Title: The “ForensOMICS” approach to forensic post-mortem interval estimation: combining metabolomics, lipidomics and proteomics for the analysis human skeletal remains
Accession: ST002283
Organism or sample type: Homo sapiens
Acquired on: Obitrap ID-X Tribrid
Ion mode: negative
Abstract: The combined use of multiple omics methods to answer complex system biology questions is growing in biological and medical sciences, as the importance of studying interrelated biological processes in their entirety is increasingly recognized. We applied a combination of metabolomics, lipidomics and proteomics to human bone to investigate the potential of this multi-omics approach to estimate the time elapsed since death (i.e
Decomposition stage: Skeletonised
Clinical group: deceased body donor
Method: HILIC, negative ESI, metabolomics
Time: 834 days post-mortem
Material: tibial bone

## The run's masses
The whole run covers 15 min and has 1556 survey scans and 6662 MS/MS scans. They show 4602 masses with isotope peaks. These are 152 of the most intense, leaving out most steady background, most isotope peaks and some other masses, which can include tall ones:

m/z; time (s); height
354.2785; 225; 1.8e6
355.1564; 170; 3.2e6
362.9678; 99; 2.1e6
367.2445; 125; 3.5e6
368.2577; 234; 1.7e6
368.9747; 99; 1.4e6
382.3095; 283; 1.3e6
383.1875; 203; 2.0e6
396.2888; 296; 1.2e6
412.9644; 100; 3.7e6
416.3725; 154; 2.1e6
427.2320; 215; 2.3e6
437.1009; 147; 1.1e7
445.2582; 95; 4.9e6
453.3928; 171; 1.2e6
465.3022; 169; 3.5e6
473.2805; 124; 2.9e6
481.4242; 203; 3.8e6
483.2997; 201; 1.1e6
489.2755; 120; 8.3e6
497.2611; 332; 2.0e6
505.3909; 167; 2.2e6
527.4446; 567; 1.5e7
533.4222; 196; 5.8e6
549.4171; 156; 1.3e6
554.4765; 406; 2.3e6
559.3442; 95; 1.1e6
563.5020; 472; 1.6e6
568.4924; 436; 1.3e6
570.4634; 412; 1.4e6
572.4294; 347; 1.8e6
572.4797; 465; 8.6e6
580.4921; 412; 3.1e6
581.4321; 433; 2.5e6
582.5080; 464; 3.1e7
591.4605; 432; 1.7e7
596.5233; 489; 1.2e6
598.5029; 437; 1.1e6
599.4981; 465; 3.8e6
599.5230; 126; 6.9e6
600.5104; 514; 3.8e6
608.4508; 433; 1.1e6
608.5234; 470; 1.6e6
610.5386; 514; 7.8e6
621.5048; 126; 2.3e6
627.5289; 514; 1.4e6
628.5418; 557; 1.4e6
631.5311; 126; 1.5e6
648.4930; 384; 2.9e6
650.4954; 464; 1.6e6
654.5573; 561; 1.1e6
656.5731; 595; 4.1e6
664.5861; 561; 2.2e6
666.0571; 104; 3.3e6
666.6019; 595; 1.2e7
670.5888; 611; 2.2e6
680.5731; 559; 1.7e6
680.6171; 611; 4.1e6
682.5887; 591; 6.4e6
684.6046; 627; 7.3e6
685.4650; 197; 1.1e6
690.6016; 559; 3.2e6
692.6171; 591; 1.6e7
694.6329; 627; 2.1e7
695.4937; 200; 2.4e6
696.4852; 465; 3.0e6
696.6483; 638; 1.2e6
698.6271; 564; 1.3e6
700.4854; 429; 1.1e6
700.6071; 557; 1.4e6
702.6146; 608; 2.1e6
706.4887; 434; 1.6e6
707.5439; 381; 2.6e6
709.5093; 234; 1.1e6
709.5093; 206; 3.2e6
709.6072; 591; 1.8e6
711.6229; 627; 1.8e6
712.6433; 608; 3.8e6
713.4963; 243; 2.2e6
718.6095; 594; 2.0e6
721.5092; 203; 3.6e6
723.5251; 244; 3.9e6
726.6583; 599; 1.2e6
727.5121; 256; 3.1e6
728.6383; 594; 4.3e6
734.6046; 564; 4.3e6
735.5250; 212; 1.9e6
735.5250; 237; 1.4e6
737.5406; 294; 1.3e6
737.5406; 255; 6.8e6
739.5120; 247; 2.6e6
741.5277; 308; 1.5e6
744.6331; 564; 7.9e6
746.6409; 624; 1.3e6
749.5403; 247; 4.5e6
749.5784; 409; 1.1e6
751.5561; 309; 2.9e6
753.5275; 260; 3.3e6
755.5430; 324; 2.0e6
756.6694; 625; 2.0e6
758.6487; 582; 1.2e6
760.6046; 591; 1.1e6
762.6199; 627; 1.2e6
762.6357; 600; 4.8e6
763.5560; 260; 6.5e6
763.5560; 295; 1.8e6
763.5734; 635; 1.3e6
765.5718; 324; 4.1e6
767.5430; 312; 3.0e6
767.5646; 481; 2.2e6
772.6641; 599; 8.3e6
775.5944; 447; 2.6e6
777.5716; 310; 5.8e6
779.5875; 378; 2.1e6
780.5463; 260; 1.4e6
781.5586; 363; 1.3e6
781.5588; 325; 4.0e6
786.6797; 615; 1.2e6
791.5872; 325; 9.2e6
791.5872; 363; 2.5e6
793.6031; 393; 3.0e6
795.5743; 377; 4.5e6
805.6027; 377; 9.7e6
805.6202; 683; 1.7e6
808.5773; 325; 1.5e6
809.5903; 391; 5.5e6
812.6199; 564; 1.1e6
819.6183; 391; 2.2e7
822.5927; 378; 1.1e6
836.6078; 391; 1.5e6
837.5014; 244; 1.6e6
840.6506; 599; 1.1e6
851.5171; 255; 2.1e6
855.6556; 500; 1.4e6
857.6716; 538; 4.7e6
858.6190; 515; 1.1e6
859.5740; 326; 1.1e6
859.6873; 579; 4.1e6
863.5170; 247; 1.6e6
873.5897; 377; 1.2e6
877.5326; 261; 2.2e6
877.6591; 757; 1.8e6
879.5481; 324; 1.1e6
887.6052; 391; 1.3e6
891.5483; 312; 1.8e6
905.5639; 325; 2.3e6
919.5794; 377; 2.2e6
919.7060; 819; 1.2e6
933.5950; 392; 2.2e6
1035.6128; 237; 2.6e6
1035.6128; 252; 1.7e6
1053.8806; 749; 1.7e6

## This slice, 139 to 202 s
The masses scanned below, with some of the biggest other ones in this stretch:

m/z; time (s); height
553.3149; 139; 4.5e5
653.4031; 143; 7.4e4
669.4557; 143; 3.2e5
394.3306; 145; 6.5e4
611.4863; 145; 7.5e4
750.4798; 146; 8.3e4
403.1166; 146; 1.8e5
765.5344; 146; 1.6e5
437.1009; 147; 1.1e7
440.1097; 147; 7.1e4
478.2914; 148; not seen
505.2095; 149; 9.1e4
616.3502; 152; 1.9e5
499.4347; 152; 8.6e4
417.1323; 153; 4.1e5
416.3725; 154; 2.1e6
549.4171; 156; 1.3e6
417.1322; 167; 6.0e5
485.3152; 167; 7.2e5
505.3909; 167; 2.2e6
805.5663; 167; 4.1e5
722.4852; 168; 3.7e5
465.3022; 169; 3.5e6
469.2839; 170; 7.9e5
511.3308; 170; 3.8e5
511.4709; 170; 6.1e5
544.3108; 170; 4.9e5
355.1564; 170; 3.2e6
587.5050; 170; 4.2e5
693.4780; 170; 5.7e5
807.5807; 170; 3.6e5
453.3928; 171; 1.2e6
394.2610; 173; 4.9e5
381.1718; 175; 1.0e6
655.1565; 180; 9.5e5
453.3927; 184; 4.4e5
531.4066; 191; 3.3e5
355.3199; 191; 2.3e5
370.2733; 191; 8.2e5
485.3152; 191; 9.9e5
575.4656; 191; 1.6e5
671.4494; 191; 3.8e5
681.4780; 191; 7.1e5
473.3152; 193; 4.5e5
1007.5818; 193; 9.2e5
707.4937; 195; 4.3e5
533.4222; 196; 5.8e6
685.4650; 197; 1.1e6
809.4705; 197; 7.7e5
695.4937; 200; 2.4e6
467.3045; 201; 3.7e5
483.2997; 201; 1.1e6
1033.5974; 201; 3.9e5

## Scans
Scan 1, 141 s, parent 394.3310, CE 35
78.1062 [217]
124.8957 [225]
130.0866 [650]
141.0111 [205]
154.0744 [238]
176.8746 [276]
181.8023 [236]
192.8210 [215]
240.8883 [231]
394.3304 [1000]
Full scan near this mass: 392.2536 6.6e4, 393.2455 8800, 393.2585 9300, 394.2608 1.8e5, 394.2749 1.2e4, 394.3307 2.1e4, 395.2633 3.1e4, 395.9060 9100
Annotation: Ion formula C24H44NO3-; adduct and structure open. This scan alone may not settle the call. Much of the strong signal is not assigned to this ion. The spectrum may be mixed.

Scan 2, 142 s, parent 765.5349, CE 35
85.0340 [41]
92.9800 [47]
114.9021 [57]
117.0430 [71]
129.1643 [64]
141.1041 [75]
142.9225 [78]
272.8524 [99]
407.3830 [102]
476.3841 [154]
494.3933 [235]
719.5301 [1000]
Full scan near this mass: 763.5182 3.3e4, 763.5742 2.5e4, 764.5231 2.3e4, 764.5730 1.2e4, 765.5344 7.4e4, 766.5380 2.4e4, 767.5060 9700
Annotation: Mass differences fit CH2O2 to 719.5301.

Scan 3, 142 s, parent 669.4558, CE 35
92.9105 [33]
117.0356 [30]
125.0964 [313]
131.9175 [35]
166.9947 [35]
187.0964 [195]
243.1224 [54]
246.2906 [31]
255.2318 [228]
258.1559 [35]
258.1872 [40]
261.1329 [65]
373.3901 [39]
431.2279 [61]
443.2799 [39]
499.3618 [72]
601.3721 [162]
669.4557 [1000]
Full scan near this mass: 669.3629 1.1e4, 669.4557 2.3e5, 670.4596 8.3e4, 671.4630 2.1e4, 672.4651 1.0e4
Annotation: Fragment formulas: 499.3618 C28H51O7-, 255.2318 C16H31O2-, 187.0964 C9H15O4-, 125.0964 C8H13O-. Tentative composition C37H65O10-.

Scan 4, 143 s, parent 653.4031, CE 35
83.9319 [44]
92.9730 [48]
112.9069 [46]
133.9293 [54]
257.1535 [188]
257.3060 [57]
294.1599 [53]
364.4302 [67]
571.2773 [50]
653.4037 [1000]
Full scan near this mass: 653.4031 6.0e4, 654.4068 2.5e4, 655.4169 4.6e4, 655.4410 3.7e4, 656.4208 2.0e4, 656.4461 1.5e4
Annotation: Tentative composition C39H57O8-. This scan alone may not settle the call.

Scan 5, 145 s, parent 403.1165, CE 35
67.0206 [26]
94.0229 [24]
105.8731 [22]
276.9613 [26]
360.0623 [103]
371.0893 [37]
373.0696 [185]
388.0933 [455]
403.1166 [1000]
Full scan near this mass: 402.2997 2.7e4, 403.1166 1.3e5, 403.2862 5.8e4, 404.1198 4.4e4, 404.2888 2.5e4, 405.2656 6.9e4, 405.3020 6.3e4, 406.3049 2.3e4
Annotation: No confident match or formula.

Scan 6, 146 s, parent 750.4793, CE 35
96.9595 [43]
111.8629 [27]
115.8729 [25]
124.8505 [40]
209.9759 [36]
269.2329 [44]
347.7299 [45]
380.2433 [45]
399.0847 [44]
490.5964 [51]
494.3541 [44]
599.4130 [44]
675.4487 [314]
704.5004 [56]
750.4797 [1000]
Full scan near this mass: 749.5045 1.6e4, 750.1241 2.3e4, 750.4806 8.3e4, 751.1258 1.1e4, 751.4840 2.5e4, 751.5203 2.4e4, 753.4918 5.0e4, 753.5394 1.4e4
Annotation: Mass differences fit C2H5NO2 to 675.4487. Formula candidates: C38H72NO11S- 0.12.

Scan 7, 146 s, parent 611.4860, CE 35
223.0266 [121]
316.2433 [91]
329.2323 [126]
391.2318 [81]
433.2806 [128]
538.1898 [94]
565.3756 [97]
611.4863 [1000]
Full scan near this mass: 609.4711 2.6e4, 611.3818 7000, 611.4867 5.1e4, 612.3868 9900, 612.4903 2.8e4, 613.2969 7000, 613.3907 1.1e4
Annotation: Tentative composition C36H67O7-. This scan alone may not settle the call.

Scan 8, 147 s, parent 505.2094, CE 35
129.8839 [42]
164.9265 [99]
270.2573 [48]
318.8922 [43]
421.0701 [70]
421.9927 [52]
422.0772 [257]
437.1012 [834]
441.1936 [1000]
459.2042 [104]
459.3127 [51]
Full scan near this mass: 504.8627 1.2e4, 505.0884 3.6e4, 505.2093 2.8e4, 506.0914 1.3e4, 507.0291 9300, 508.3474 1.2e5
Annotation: Mass differences fit CH2O2 + H2O to 441.1936. The spectrum may be mixed.

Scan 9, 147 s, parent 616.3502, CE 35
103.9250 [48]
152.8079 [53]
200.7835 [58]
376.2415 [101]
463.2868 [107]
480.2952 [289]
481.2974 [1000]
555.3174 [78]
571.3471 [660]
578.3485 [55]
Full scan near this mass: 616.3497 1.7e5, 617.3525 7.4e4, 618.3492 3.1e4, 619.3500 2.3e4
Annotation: Formula candidates: C31H54NO9S- 0.15; C34H50NO9- 0.13.

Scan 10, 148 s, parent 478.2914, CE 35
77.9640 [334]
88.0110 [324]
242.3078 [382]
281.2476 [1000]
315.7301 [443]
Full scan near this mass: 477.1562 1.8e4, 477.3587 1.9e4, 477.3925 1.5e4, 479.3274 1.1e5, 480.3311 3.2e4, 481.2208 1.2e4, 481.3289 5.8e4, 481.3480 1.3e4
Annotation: Probably LPE 18:1, C23H46NO7P, as [M-H]-.

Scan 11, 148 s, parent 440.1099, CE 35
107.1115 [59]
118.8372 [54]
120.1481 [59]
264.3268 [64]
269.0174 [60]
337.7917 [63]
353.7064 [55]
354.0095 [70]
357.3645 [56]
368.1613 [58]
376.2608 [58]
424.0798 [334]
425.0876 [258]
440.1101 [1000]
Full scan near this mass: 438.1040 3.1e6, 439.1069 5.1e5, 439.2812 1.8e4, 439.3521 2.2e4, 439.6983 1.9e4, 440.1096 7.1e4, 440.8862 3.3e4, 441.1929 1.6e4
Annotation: Formula candidates: C21H18N3O8- 0.15.

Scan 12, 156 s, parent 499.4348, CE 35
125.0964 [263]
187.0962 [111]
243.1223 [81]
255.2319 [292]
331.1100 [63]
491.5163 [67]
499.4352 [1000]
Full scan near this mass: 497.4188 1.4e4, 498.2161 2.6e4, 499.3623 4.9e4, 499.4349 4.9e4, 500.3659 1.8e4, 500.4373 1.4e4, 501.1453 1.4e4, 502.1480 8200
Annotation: Formula candidates: C30H59O5- 0.88. Under C30H59O5-: fragment formulas: 255.2319 C16H31O2-, 187.0962 C9H15O4-, 125.0964 C8H13O-. The spectrum may be mixed.

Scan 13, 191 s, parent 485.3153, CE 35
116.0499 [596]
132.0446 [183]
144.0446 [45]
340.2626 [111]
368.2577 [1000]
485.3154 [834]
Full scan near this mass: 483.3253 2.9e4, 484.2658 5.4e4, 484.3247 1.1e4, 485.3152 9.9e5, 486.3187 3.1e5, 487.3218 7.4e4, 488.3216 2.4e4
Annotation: Assigned ions: 368.2577 C24H34NO2-, 132.0446 C8H6NO-, 116.0499 C8H6N-. Ion formula C32H41N2O2-; adduct and structure open. Class: Indoles and derivatives.

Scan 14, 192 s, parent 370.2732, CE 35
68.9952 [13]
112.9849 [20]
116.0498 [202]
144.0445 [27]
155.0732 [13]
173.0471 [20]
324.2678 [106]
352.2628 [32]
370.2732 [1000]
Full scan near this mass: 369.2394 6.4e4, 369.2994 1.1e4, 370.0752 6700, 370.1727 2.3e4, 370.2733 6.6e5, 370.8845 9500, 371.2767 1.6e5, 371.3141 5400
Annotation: Assigned ions: 324.2678 C23H34N-, 116.0498 C8H6N-. Tentative composition C24H36NO2-.

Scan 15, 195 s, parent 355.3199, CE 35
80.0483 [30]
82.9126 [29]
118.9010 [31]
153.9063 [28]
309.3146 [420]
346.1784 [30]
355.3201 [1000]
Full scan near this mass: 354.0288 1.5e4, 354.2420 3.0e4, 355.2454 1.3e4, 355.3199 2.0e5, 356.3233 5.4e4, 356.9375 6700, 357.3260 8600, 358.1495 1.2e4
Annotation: Mass differences fit CH2O2 to 309.3146. Tentative composition C22H43O3-.

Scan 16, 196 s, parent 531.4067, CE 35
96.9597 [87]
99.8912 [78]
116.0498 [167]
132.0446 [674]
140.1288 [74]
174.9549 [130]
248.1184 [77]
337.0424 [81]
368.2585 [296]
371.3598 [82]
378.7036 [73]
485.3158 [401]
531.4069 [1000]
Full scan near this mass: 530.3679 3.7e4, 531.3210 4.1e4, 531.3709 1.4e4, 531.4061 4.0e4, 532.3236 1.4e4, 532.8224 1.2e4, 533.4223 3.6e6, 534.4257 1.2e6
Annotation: Ion C30H59O5S-, likely [M-H]- of C30H60O5S; structure open. The spectrum may be mixed.

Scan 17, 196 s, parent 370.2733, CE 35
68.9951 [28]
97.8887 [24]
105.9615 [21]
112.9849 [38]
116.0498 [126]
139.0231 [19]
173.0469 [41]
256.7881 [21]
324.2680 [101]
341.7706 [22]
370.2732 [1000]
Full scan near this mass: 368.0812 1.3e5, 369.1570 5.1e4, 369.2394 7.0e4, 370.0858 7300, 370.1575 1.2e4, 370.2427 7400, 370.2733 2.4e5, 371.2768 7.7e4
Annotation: Mass differences fit CH2O2 to 324.2680. Formula candidates: C24H36NO2- 0.65. Under C24H36NO2-: assigned ions: 324.2680 C23H34N-, 116.0498 C8H6N-.

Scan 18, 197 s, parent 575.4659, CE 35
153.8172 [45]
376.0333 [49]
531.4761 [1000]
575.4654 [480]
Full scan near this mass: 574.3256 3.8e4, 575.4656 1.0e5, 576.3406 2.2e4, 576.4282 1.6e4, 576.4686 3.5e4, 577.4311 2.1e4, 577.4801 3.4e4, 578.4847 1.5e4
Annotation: Mass differences fit CO2 to 531.4761. Tentative composition C36H63O5-.

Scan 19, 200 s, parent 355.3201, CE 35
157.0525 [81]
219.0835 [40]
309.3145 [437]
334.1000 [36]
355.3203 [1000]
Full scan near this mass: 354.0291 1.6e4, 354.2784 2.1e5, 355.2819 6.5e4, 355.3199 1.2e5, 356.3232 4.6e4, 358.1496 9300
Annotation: Ion formula C22H43O3-; adduct and structure open.

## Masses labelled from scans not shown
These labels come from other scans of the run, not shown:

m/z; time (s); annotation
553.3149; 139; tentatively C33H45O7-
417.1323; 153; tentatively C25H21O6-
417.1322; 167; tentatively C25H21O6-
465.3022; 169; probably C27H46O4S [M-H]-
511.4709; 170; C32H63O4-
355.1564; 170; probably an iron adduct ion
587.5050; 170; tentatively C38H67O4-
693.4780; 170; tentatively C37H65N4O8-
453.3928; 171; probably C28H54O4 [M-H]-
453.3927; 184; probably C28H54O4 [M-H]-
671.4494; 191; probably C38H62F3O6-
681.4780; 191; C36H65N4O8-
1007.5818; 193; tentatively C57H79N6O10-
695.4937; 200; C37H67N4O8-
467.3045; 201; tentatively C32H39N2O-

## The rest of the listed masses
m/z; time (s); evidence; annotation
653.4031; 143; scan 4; tentatively C39H57O8-
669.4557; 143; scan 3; tentatively C37H65O10-
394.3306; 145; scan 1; probably C24H44NO3- (the spectrum may be mixed)
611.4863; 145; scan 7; tentatively C36H67O7-
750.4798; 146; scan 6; not assigned
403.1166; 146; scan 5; not assigned
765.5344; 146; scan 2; not assigned
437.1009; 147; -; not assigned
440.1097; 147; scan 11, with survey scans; probably an isotope peak of 437.1009
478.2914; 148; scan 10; likely LPE 18:1, C23H46NO7P [M-H]- (not in the survey scan, so doubtful)
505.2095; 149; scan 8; not assigned
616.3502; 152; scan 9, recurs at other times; not assigned (perhaps background, or a peak's tail)
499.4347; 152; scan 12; not assigned
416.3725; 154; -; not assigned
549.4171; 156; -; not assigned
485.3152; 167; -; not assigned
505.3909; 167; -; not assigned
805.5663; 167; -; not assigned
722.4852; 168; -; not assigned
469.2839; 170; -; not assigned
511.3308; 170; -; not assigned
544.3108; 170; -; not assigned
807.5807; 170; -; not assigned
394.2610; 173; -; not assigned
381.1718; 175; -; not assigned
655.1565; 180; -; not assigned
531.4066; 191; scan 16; probably C30H60O5S [M-H]- (the spectrum may be mixed)
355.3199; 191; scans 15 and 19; tentatively C22H43O3-
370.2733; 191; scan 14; tentatively C24H36NO2-
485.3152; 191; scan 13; C32H41N2O2-
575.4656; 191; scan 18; tentatively C36H63O5-
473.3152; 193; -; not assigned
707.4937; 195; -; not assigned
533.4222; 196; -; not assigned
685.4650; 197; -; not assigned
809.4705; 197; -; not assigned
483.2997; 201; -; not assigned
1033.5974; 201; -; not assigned